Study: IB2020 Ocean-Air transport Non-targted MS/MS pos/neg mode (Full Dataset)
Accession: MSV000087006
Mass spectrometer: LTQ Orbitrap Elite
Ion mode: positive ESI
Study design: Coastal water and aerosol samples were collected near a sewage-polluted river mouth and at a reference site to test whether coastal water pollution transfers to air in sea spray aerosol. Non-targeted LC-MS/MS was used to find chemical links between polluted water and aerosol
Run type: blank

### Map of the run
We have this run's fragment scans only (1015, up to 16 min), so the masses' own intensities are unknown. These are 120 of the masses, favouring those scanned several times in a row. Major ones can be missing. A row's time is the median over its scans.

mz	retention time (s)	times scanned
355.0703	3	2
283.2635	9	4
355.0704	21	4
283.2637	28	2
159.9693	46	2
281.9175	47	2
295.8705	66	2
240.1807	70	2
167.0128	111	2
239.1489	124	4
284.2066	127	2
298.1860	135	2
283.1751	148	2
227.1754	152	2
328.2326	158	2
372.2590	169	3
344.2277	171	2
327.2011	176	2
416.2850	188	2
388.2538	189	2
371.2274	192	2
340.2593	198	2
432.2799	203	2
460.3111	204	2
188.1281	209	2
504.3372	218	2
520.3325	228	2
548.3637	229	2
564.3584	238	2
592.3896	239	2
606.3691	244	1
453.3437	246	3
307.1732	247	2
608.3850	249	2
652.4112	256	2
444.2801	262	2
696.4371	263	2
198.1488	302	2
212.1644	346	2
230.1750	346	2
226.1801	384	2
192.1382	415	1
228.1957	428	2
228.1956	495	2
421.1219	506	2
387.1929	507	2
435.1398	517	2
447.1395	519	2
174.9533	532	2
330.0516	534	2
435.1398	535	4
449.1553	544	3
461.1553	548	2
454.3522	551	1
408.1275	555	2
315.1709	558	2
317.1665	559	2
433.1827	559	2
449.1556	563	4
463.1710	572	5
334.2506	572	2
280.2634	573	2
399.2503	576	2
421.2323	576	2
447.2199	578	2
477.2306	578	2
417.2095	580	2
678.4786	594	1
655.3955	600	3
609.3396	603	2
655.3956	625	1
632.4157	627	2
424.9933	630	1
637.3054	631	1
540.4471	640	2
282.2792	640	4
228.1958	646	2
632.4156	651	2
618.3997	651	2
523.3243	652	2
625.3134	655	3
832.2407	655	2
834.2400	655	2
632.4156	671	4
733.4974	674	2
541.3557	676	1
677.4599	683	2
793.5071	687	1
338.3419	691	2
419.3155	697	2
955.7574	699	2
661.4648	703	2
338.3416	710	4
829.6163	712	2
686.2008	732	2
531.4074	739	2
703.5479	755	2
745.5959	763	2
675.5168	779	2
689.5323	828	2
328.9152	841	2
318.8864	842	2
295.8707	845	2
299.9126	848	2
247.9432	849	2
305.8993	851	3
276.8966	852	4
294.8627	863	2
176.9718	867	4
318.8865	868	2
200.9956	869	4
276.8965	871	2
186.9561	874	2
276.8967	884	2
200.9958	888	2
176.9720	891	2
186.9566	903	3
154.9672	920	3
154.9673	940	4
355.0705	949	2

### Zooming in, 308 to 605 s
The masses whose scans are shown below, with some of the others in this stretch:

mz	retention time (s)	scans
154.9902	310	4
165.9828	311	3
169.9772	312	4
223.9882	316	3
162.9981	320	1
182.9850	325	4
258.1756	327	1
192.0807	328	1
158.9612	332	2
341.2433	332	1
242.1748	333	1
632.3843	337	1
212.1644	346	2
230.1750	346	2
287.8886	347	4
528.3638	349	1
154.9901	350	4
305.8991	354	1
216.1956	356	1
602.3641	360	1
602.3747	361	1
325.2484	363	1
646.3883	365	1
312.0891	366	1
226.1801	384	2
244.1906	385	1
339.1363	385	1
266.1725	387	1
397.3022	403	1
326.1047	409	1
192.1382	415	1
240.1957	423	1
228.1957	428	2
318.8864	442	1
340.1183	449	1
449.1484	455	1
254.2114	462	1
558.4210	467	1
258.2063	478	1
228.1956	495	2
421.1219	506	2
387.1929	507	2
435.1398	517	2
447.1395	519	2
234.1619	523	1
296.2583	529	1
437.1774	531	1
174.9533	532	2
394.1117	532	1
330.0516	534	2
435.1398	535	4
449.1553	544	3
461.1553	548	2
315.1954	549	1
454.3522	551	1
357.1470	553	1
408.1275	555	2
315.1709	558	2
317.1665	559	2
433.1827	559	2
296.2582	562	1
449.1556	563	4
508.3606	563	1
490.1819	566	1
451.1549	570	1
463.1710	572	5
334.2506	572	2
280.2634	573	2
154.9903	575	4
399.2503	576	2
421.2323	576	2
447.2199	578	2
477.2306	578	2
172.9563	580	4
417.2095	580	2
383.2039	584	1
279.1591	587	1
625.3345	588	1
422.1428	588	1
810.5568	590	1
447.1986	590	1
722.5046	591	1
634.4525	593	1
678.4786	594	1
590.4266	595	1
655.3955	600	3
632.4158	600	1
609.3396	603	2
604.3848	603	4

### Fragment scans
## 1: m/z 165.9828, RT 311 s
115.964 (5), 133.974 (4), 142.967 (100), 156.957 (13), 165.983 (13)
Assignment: Reads as inorganic or metal-containing ion. (p = 0.80)

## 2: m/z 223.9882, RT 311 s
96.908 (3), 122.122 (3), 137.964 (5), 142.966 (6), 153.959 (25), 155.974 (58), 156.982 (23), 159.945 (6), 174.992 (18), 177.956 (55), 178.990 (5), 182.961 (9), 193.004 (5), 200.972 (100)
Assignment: Reads as inorganic or metal-containing ion. (p = 0.80)

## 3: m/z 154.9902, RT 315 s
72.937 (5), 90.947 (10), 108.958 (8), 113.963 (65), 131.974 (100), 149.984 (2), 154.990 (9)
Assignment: Reads as inorganic or metal-containing ion. (p = 0.80)

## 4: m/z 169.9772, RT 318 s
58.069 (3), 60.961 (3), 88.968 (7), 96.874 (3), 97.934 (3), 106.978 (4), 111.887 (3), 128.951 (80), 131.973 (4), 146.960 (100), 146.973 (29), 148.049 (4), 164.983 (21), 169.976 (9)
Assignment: Reads as inorganic or metal-containing ion. (p = 0.80)

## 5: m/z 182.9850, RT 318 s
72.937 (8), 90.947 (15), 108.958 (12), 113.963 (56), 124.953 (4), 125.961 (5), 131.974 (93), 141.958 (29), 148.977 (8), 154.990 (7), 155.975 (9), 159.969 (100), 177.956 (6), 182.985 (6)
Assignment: Reads as inorganic or metal-containing ion. (p = 0.80)

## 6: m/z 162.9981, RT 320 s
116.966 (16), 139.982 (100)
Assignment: Reads as inorganic or metal-containing ion. (p = 0.80)

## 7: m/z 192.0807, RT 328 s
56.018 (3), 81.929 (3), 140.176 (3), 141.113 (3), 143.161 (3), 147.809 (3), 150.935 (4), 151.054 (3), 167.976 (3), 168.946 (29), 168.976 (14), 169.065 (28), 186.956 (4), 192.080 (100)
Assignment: No confident match or formula.

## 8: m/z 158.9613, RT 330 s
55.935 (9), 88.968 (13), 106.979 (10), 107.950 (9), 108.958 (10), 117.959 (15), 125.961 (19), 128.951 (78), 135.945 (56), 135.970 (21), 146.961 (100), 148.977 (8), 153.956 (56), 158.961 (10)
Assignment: Reads as salt cluster ion. (p = 0.80)

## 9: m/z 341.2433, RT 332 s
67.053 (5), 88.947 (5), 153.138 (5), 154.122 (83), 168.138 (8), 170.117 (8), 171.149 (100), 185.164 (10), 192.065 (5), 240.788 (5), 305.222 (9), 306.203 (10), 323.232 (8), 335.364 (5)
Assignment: Ion C18H33N2O4+, likely [M+H]+ of C18H32N2O4; structure open. (p = 0.85).
Annotated peaks:
  67.053 C5H7+
  153.138 C9H17N2+
  154.122 C9H16NO+
  168.138 C10H18NO+
  170.117 C9H16NO2+
  171.149 C9H19N2O+
  185.164 C10H21N2O+
  305.222 C18H29N2O2+ (loss of 2 H2O)
  323.232 C18H31N2O3+ (loss of H2O)

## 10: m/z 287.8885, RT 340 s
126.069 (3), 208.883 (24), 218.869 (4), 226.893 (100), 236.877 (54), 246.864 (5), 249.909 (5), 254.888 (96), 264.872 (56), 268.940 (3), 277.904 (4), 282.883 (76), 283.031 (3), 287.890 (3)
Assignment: Reads as inorganic or metal-containing ion. (p = 0.80)

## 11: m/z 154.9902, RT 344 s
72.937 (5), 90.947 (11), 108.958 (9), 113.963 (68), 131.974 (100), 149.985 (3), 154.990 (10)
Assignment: Reads as inorganic or metal-containing ion. (p = 0.80)

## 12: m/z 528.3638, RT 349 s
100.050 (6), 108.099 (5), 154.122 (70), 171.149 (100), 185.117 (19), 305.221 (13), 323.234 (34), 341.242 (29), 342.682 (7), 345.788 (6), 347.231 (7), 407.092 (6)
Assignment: Not annotated.

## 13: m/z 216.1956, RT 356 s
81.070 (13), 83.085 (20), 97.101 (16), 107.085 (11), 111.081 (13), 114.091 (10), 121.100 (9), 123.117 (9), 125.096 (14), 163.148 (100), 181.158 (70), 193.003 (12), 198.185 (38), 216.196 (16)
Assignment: Level 3: related to the [M+H]+ ion of 3-hydroxylauric acid, CCCCCCCCCC(O)CC(=O)O, with +HN -O (-0.9840 Da). 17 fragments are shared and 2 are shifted. Ion C12H26NO2+, neutral C12H25NO2. Probably O replaced by NH (such as acid to amide); the site is not known. The scaffold is a hypothesis.
Annotated peaks:
  81.070 C6H9+
  83.085 C6H11+
  97.101 C7H13+
  107.085 C8H11+
  111.081 C7H11O+
  114.091 C6H12NO+
  121.100 C9H13+
  123.117 C9H15+
  163.148 C12H19+ (loss of 2 H2O + NH3)
  181.158 C12H21O+ (loss of H2O + NH3)
  198.185 C12H24NO+ (loss of H2O)
  216.196 C12H26NO2+ (precursor)

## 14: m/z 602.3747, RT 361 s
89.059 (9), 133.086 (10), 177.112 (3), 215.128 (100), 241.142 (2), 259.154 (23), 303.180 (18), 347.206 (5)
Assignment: Ion C27H56NO13+, likely [M+NH4]+ of C27H52O13; structure open. (p = 0.98).
Ranked candidates for C27H52O13 [M+NH4]+:
  O=C(O)CCCCCCCC(=O)OCCOCCOCCOCCOCCOCCOCCOCCOCCO (in silico) 0.15
  O=C(CCCCCCCC(=O)OCCOCCOCCOCCOCCO)OCCOCCOCCOCCO (in silico) 0.07
  none of these 0.78
Annotated peaks:
  89.059 C4H9O2+
  133.086 C6H13O3+
  215.128 C11H19O4+
  259.154 C13H23O5+
  303.180 C15H27O6+

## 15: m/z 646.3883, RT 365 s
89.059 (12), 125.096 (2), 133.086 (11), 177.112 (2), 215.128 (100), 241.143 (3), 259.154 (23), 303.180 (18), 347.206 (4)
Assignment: No annotation.

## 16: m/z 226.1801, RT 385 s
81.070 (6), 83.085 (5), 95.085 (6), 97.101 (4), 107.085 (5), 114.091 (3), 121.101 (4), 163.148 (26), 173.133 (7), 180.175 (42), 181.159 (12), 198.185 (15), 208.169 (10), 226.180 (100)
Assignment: Ion formula C13H24NO2+; adduct and structure open. (p = 1.00).
Annotated peaks:
  81.070 C6H9+
  83.085 C6H11+
  95.085 C7H11+
  97.101 C7H13+
  107.085 C8H11+
  114.091 C6H12NO+
  121.101 C9H13+
  163.148 C12H19+ (loss of CH5NO2)
  173.133 C13H17+ (loss of 2 H2O + NH3)
  180.175 C12H22N+ (loss of CH2O2)
  181.159 C12H21O+ (loss of CH3NO)
  198.185 C12H24NO+ (loss of CO)
  208.169 C13H22NO+ (loss of H2O)
  226.180 C13H24NO2+ (precursor)

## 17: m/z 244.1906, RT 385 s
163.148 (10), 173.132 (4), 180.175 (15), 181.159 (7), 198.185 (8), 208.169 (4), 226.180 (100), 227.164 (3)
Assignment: Ion C13H26NO3+, likely [M+H]+ of C13H25NO3; structure open. (p = 0.96). Class: Fatty Acyls.
Ranked candidates for C13H25NO3 [M+H]+:
  13-amino-13-oxotridecanoic acid, NC(=O)CCCCCCCCCCCC(=O)O (in silico) 0.21
  none of these 0.79
Annotated peaks:
  163.148 C12H19+
  173.132 C13H17+
  180.175 C12H22N+ (loss of CH2O2 + H2O)
  181.159 C12H21O+ (loss of CH5NO2)
  198.185 C12H24NO+ (loss of CH2O2)
  208.169 C13H22NO+ (loss of 2 H2O)
  226.180 C13H24NO2+ (loss of H2O)

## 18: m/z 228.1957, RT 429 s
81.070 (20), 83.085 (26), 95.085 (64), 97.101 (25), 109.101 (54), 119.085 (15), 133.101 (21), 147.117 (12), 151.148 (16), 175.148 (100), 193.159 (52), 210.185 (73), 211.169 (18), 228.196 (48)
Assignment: Ion formula C13H26NO2+; adduct and structure open. (p = 1.00). Class: Fatty Acyls.
Annotated peaks:
  81.070 C6H9+
  83.085 C6H11+
  95.085 C7H11+
  97.101 C7H13+
  109.101 C8H13+
  119.085 C9H11+
  133.101 C10H13+
  147.117 C11H15+
  151.148 C11H19+ (loss of C2H7NO2)
  175.148 C13H19+ (loss of 2 H2O + NH3)
  193.159 C13H21O+ (loss of H2O + NH3)
  210.185 C13H24NO+ (loss of H2O)
  211.169 C13H23O2+ (loss of NH3)
  228.196 C13H26NO2+ (precursor)

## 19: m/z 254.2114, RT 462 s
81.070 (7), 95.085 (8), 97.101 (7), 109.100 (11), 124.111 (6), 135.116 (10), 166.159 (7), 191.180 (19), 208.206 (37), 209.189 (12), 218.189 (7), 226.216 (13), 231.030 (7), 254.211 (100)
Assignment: Ion formula C15H28NO2+; adduct and structure open. (p = 0.96).
Annotated peaks:
  81.070 C6H9+
  95.085 C7H11+
  97.101 C7H13+
  109.100 C8H13+
  124.111 C8H14N+
  135.116 C10H15+
  166.159 C11H20N+ (loss of C4H8O2)
  191.180 C14H23+ (loss of CH5NO2)
  208.206 C14H26N+ (loss of CH2O2)
  209.189 C14H25O+ (loss of CH3NO)
  218.189 C15H24N+ (loss of 2 H2O)
  226.216 C14H28NO+ (loss of CO)
  254.211 C15H28NO2+ (precursor)

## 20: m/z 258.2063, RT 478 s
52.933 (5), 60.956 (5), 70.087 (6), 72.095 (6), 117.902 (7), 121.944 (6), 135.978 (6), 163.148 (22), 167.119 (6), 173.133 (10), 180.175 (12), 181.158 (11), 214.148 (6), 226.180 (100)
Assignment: Ion C14H28NO3+, likely [M+H]+ of C14H27NO3; structure open. (p = 0.93). Class: Fatty Acyls.
Ranked candidates for C14H27NO3 [M+H]+:
  COC(=O)CCCCCCCCCCCC(N)=O (in silico) 0.08
  14-amino-14-oxotetradecanoic acid, NC(=O)CCCCCCCCCCCCC(=O)O (in silico) 0.03
  none of these 0.89
Annotated peaks:
  163.148 C12H19+
  173.133 C13H17+
  180.175 C12H22N+ (loss of C2H6O3)
  181.158 C12H21O+ (loss of C2H7NO2)
  226.180 C13H24NO2+ (loss of CH4O)

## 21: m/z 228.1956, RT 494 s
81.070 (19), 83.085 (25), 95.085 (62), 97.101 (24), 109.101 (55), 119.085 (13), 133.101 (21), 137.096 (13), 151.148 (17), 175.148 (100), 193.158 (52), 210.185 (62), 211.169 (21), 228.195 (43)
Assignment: Ion formula C13H26NO2+; adduct and structure open. (p = 1.00).
Annotated peaks:
  81.070 C6H9+
  83.085 C6H11+
  95.085 C7H11+
  97.101 C7H13+
  109.101 C8H13+
  119.085 C9H11+
  133.101 C10H13+
  151.148 C11H19+ (loss of C2H7NO2)
  175.148 C13H19+ (loss of 2 H2O + NH3)
  193.158 C13H21O+ (loss of H2O + NH3)
  210.185 C13H24NO+ (loss of H2O)
  211.169 C13H23O2+ (loss of NH3)
  228.195 C13H26NO2+ (precursor)

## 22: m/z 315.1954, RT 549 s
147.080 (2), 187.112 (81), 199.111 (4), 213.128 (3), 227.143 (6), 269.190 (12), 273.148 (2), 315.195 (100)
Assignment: Putatively 1,4a-dimethyl-9-oxo-7-propan-2-yl-3,4,10,10a-tetrahydro-2H-phenanthrene-1-carboxylic acid (C20H26O3, [M+H]+): CC(C)c1ccc2c(c1)C(=O)CC1C(C)(C(=O)O)CCCC21C.
Annotated peaks:
  147.080 C10H11O+
  187.112 C13H15O+
  199.111 C14H15O+
  213.128 C15H17O+
  227.143 C16H19O+ (loss of C4H8O2)
  269.190 C19H25O+ (loss of CH2O2)
  273.148 C17H21O3+ (loss of C3H6)
  315.195 C20H27O3+ (precursor)

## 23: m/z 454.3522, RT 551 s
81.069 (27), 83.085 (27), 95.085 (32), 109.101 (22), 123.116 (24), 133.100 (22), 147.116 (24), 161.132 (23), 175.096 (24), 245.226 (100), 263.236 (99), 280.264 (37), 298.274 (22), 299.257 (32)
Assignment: Tentative composition C26H48NO5+. (p = 0.55).
Annotated peaks:
  81.069 C6H9+
  83.085 C6H11+
  95.085 C7H11+
  109.101 C8H13+
  123.116 C9H15+
  133.100 C10H13+
  147.116 C11H15+
  161.132 C12H17+
  175.096 C8H15O4+
  245.226 C18H29+
  263.236 C18H31O+
  280.264 C18H34NO+
  298.274 C18H36NO2+
  299.257 C18H35O3+

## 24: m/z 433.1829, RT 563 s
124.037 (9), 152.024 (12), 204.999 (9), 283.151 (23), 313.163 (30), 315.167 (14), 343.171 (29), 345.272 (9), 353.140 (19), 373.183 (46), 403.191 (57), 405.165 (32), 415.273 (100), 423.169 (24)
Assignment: Tentative composition C21H30NaO8+. A better scan would help confirm this.

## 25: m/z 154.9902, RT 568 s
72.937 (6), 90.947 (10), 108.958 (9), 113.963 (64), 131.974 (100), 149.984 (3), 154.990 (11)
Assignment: Reads as inorganic or metal-containing ion. (p = 0.80)

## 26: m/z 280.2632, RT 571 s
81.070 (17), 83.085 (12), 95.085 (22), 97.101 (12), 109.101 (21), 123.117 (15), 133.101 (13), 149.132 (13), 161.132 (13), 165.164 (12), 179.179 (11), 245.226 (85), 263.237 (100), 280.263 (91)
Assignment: Ion formula C18H34NO+; adduct and structure open. (p = 1.00).
Annotated peaks:
  81.070 C6H9+
  83.085 C6H11+
  95.085 C7H11+
  97.101 C7H13+
  109.101 C8H13+
  123.117 C9H15+
  133.101 C10H13+
  149.132 C11H17+
  165.164 C12H21+
  179.179 C13H23+
  245.226 C18H29+ (loss of H2O + NH3)
  263.237 C18H31O+ (loss of NH3)
  280.263 C18H34NO+ (precursor)

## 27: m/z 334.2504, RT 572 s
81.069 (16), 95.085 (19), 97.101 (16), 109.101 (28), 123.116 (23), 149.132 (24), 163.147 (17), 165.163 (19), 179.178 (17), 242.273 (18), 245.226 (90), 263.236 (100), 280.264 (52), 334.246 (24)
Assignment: No confident match or formula.

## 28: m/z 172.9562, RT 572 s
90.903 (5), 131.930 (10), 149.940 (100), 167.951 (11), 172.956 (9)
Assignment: Reads as inorganic or metal-containing ion. (p = 0.80)

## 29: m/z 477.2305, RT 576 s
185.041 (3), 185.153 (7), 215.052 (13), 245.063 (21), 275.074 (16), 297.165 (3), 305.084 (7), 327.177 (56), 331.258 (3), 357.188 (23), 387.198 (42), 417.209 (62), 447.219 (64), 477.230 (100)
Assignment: Tentative composition C20H38NaO11+. (p = 0.66).
Annotated peaks:
  185.041 C6H10NaO5+
  185.153 C11H21O2+
  215.052 C7H12NaO6+
  245.063 C8H14NaO7+
  275.074 C9H16NaO8+
  305.084 C10H18NaO9+
  327.177 C15H28NaO6+
  357.188 C16H30NaO7+
  387.198 C17H32NaO8+ (loss of C3H6O3)
  417.209 C18H34NaO9+ (loss of C2H4O2)
  447.219 C19H36NaO10+ (loss of CH2O)
  477.230 C20H38NaO11+ (precursor)

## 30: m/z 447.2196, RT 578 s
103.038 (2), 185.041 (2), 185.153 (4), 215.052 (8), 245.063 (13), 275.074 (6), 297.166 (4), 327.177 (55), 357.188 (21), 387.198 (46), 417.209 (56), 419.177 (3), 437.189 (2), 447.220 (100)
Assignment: Precursor loses CH2O to 417.209, C2H4O2 to 387.198. Ranked ion formulas (unconfirmed): C25H35O5S+ 0.39; C19H36NaO10+ 0.26.

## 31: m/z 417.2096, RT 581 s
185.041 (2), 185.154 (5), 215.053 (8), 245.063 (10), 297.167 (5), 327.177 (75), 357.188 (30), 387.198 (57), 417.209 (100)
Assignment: Precursor loses CH2O to 387.198, C2H4O2 to 357.188. Ranked ion formulas (unconfirmed): C24H33O4S+ 0.75. If right, neutral C24H32O4S, [M+H]+. Assuming C24H33O4S+: peaks explained: 387.198 C23H31O3S+, 357.188 C22H29O2S+, 327.177 C21H27OS+, 297.167 C20H25S+, 245.063 C14H13O2S+, 215.053 C13H11OS+, 185.154 C11H21O2+.

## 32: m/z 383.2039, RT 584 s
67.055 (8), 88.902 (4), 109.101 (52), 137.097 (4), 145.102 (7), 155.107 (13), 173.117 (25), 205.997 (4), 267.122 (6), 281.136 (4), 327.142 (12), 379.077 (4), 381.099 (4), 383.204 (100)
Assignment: Likely Tributyl citrate, CCCCOC(=O)CC(O)(CC(=O)OCCCC)C(=O)OCCCC (C18H32O7, [M+Na]+). (p = 0.80). Class: Carboxylic acids and derivatives. A better scan would help confirm this.
Ranked candidates for C18H32O7 [M+Na]+:
  Tributyl citrate, CCCCOC(=O)CC(O)(CC(=O)OCCCC)C(=O)OCCCC 0.80
  tris(2-methylpropyl) 2-hydroxypropane-1,2,3-tricarboxylate, CC(C)COC(=O)CC(O)(CC(=O)OCC(C)C)C(=O)OCC(C)C 0.05
  none of these 0.15
Annotated peaks:
  67.055 C5H7+
  109.101 C8H13+
  137.097 C9H13O+
  145.102 C11H13+
  173.117 C9H17O3+
  281.136 C13H22NaO5+
  383.204 C18H32NaO7+ (precursor)

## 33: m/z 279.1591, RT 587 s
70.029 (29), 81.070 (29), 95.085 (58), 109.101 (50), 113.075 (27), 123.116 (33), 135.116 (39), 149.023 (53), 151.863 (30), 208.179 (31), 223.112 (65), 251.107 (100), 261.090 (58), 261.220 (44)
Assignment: Ion C16H23O4+, likely [M+H]+ of C16H22O4; structure open.

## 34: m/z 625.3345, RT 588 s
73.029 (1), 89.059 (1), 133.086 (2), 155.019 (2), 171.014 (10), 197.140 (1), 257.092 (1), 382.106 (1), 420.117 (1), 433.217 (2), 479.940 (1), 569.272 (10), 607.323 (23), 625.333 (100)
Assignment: Ion C31H54KO10+, likely [M+K]+ of C31H54O10; structure open. Another ion of the same compound would help confirm this. (p = 0.73).
Annotated peaks:
  73.029 C3H5O2+
  89.059 C4H9O2+
  133.086 C6H13O3+
  569.272 C27H46KO10+ (loss of C4H8)
  607.323 C31H52KO9+ (loss of H2O)
  625.333 C31H54KO10+ (precursor)

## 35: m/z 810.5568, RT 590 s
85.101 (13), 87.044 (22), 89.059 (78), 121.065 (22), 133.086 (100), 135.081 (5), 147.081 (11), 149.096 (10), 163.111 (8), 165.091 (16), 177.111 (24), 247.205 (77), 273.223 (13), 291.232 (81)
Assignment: [M+NH4]+ of C41H76O14; a weak lead is CCCCCCCCCc1ccc(OCCOCCOCCOCCOCCOCCOCCOCCOCCOCCOCCOCCOCCO)cc1 or something close to it. A better scan would help confirm this. (p = 0.52).
Ranked candidates for C41H76O14 [M+NH4]+:
  CCCCCCCCCc1ccc(OCCOCCOCCOCCOCCOCCOCCOCCOCCOCCOCCOCCOCCO)cc1 0.19
  CCCCCCC(C)(C)c1ccc(OCCOCCOCCOCCOCCOCCOCCOCCOCCOCCOCCOCCOCCO)cc1 0.04
  CCC(C)CCC(CC)c1ccc(OCCOCCOCCOCCOCCOCCOCCOCCOCCOCCOCCOCCOCCO)cc1 0.04
  CCCCCC(C)(CC)c1ccc(OCCOCCOCCOCCOCCOCCOCCOCCOCCOCCOCCOCCOCCO)cc1 0.03
  none of these 0.70
Annotated peaks:
  85.101 C6H13+
  87.044 C4H7O2+
  89.059 C4H9O2+
  121.065 C8H9O+
  133.086 C6H13O3+
  135.081 C9H11O+
  147.081 C10H11O+
  149.096 C10H13O+
  163.111 C11H15O+
  165.091 C10H13O2+
  177.111 C8H17O4+
  247.205 C17H27O+
  291.232 C19H31O2+

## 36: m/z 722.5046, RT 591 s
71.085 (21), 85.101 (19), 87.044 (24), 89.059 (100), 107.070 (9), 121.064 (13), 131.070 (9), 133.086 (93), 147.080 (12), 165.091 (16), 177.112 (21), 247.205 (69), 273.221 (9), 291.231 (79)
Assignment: [M+NH4]+ of C37H68O12; a weak lead is CCCCCCCCCc1ccc(OCCOCCOCCOCCOCCOCCOCCOCCOCCOCCOCCO)cc1 or something close to it. (p = 0.52). Class: Phenol ethers.
Ranked candidates for C37H68O12 [M+NH4]+:
  CCCCCCCCCc1ccc(OCCOCCOCCOCCOCCOCCOCCOCCOCCOCCOCCO)cc1 0.37
  CCCCCCC(C)(C)c1ccc(OCCOCCOCCOCCOCCOCCOCCOCCOCCOCCOCCO)cc1 0.11
  CCC(C)CCC(CC)c1ccc(OCCOCCOCCOCCOCCOCCOCCOCCOCCOCCOCCO)cc1 0.06
  none of these 0.46
Annotated peaks:
  71.085 C5H11+
  85.101 C6H13+
  87.044 C4H7O2+
  89.059 C4H9O2+
  107.070 C4H11O3+
  121.064 C8H9O+
  131.070 C6H11O3+
  133.086 C6H13O3+
  147.080 C10H11O+
  165.091 C10H13O2+
  177.112 C8H17O4+
  247.205 C17H27O+
  273.221 C19H29O+
  291.231 C19H31O2+

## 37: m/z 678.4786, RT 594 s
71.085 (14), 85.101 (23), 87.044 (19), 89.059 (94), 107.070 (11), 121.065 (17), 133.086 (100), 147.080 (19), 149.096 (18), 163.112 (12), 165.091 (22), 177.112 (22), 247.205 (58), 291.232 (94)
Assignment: [M+NH4]+ of C35H64O11; a weak lead is CCCCCCCCCc1ccc(OCCOCCOCCOCCOCCOCCOCCOCCOCCOCCO)cc1 or something close to it. (p = 0.52).
Ranked candidates for C35H64O11 [M+NH4]+:
  CCCCCCCCCc1ccc(OCCOCCOCCOCCOCCOCCOCCOCCOCCOCCO)cc1 0.17
  CCCCCCC(C)(C)c1ccc(OCCOCCOCCOCCOCCOCCOCCOCCOCCOCCO)cc1 0.14
  CC(C)CC(C)CC(C)c1ccc(OCCOCCOCCOCCOCCOCCOCCOCCOCCOCCO)cc1 0.06
  none of these 0.63
Annotated peaks:
  71.085 C5H11+
  85.101 C6H13+
  87.044 C4H7O2+
  89.059 C4H9O2+
  107.070 C4H11O3+
  121.065 C8H9O+
  133.086 C6H13O3+
  147.080 C10H11O+
  149.096 C10H13O+
  163.112 C11H15O+
  165.091 C10H13O2+
  177.112 C8H17O4+
  247.205 C17H27O+
  291.232 C19H31O2+

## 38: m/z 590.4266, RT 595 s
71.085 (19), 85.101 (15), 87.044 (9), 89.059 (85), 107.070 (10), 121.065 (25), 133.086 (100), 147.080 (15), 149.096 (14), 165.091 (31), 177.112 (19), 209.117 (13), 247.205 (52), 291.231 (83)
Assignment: [M+NH4]+ of C31H56O9; a weak lead is CCCCCCCCCc1ccc(OCCOCCOCCOCCOCCOCCOCCOCCO)cc1 or something close to it. (p = 0.52). Class: Phenol ethers.
Ranked candidates for C31H56O9 [M+NH4]+:
  CCCCCCCCCc1ccc(OCCOCCOCCOCCOCCOCCOCCOCCO)cc1 0.30
  CCCCCCC(C)(C)c1ccc(OCCOCCOCCOCCOCCOCCOCCOCCO)cc1 0.20
  none of these 0.50
Annotated peaks:
  71.085 C5H11+
  85.101 C6H13+
  87.044 C4H7O2+
  107.070 C4H11O3+
  121.065 C8H9O+
  147.080 C10H11O+
  149.096 C10H13O+
  165.091 C10H13O2+
  209.117 C12H17O3+
  247.205 C17H27O+
  291.231 C19H31O2+

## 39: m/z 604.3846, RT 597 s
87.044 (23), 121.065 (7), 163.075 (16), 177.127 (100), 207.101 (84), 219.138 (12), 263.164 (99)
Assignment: Likely Cc1cc(CCC(=O)OCCOCCOCCOC(=O)CCc2cc(C)c(O)c(C(C)(C)C)c2)cc(C(C)(C)C)c1O (C34H50O8, [M+NH4]+). (p = 0.85).
Ranked candidates for C34H50O8 [M+NH4]+:
  Cc1cc(CCC(=O)OCCOCCOCCOC(=O)CCc2cc(C)c(O)c(C(C)(C)C)c2)cc(C(C)(C)C)c1O 0.85
  none of these 0.15
Annotated peaks:
  87.044 C4H7O2+
  121.065 C8H9O+
  163.075 C10H11O2+
  177.127 C12H17O+ (piece *Cc1cc(C)c(O)c(C(C)(C)C)c1)
  207.101 C12H15O3+
  219.138 C14H19O2+ (piece *C(=O)CCc1cc(C)c(O)c(C(C)(C)C)c1)
  263.164 C16H23O3+ (piece *CCOC(=O)CCc1cc(C)c(O)c(C(C)(C)C)c1)

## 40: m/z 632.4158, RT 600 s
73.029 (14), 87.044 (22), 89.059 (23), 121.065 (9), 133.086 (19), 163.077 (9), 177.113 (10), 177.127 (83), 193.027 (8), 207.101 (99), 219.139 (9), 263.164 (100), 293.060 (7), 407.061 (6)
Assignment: Ion C36H58NO8+, likely [M+NH4]+ of C36H54O8; structure open. (p = 0.71).
Ranked candidates for C36H54O8 [M+NH4]+:
  Cc1cc(CCC(=O)OCCOCCCCOCCOC(=O)CCc2cc(C)c(O)c(C(C)(C)C)c2)cc(C(C)(C)C)c1O (in silico) 0.16
  none of these 0.84
Annotated peaks:
  73.029 C3H5O2+
  87.044 C4H7O2+
  121.065 C8H9O+
  177.127 C12H17O+
  207.101 C12H15O3+
  263.164 C16H23O3+

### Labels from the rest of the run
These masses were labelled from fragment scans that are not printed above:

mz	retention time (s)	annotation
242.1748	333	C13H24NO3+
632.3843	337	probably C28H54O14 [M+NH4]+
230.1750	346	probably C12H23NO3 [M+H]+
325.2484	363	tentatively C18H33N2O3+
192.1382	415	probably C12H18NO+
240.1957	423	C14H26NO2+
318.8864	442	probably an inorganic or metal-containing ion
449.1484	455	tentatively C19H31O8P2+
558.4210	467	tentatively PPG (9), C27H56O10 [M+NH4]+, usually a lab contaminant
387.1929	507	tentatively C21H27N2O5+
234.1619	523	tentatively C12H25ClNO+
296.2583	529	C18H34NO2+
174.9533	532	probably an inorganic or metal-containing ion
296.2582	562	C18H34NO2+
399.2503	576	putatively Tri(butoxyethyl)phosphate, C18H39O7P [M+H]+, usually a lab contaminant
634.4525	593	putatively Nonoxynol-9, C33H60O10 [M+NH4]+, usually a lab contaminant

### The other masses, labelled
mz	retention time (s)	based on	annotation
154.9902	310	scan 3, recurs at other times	probably an inorganic or metal-containing ion (perhaps background, or a peak's tail)
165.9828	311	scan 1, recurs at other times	probably an inorganic or metal-containing ion (perhaps background, or a peak's tail)
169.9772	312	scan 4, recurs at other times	probably an inorganic or metal-containing ion (perhaps background, or a peak's tail)
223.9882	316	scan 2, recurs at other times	probably an inorganic or metal-containing ion (perhaps background, or a peak's tail)
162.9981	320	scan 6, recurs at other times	probably an inorganic or metal-containing ion (perhaps background, or a peak's tail)
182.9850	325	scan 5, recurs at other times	probably an inorganic or metal-containing ion (perhaps background, or a peak's tail)
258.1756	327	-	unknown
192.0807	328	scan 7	unknown
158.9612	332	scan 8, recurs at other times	probably a salt cluster ion (perhaps background, or a peak's tail)
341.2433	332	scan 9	probably C18H32N2O4 [M+H]+
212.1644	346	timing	probably [M+H-H2O]+ of the molecule that gives 230.1750 (C12H23NO3)
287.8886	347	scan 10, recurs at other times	probably an inorganic or metal-containing ion (perhaps background, or a peak's tail)
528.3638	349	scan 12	unknown
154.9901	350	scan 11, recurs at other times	probably an inorganic or metal-containing ion (perhaps background, or a peak's tail)
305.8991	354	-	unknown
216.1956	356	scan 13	probably C12H25NO2 [M+H]+
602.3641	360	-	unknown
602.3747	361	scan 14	probably C27H52O13 [M+NH4]+
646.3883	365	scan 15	unknown
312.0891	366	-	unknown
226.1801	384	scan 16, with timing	probably [M+H-H2O]+ of the molecule that gives 244.1906 (C13H25NO3)
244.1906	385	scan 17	probably C13H25NO3 [M+H]+
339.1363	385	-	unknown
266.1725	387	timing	probably [M+Na]+ of the molecule that gives 244.1906 (C13H25NO3)
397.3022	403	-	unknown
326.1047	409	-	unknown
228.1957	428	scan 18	C13H26NO2+
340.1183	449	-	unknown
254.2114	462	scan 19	C15H28NO2+
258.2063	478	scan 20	probably C14H27NO3 [M+H]+
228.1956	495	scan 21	C13H26NO2+
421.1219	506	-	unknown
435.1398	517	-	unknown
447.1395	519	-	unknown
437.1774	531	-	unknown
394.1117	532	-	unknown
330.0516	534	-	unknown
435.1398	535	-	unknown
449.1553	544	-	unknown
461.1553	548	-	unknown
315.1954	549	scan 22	putatively 1,4a-dimethyl-9-oxo-7-propan-2-yl-3,4,10,10a-tetrahydro-2H-phenanthrene-1-carboxylic acid, C20H26O3 [M+H]+
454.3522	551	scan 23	tentatively C26H48NO5+
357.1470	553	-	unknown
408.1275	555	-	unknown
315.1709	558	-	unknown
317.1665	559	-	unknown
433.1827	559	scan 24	tentatively C21H30NaO8+
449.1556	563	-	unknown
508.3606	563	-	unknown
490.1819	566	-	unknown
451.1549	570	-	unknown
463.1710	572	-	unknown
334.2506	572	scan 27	unknown
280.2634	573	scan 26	C18H34NO+
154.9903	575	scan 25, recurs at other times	probably an inorganic or metal-containing ion (perhaps background, or a peak's tail)
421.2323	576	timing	probably [M+Na]+ of the molecule that gives 399.2503 (putatively Tri(butoxyethyl)phosphate), usually a lab contaminant
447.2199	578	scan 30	unknown
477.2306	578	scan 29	tentatively C20H38NaO11+
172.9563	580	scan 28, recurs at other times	probably an inorganic or metal-containing ion (perhaps background, or a peak's tail)
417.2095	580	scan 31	unknown
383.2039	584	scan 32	likely Tributyl citrate, C18H32O7 [M+Na]+, usually a lab contaminant
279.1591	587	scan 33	probably C16H22O4 [M+H]+
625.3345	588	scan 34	probably C31H54O10 [M+K]+
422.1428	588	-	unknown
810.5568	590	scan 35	tentatively CCCCCCCCCc1ccc(OCCOCCOCCOCCOCCOCCOCCOCCOCCOCCOCCOCCOCCO)cc1 or an isomer, C41H76O14 [M+NH4]+, usually a lab contaminant
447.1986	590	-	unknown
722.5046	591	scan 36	tentatively CCCCCCCCCc1ccc(OCCOCCOCCOCCOCCOCCOCCOCCOCCOCCOCCO)cc1 or an isomer, C37H68O12 [M+NH4]+, usually a lab contaminant
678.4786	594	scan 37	tentatively CCCCCCCCCc1ccc(OCCOCCOCCOCCOCCOCCOCCOCCOCCOCCO)cc1 or an isomer, C35H64O11 [M+NH4]+, usually a lab contaminant
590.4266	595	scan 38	tentatively CCCCCCCCCc1ccc(OCCOCCOCCOCCOCCOCCOCCOCCO)cc1 or an isomer, C31H56O9 [M+NH4]+, usually a lab contaminant
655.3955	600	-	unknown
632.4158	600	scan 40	probably C36H54O8 [M+NH4]+
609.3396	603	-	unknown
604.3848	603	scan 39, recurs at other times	likely Cc1cc(CCC(=O)OCCOCCOCCOC(=O)CCc2cc(C)c(O)c(C(C)(C)C)c2)cc(C(C)(C)C)c1O, C34H50O8 [M+NH4]+, usually a lab contaminant (perhaps background, or a peak's tail)

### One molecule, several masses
- At 346 s, 2 masses probably come from one molecule, C12H23NO3: 230.1750 [M+H]+ and 212.1644 [M+H-H2O]+.
- At 385 s, 3 masses probably come from one molecule, C13H25NO3: 244.1906 [M+H]+, 266.1725 [M+Na]+ and 226.1801 [M+H-H2O]+.
- At 576 s, 2 masses probably come from one molecule, putatively Tri(butoxyethyl)phosphate (C18H39O7P), usually a lab contaminant: 399.2503 [M+H]+ and 421.2323 [M+Na]+.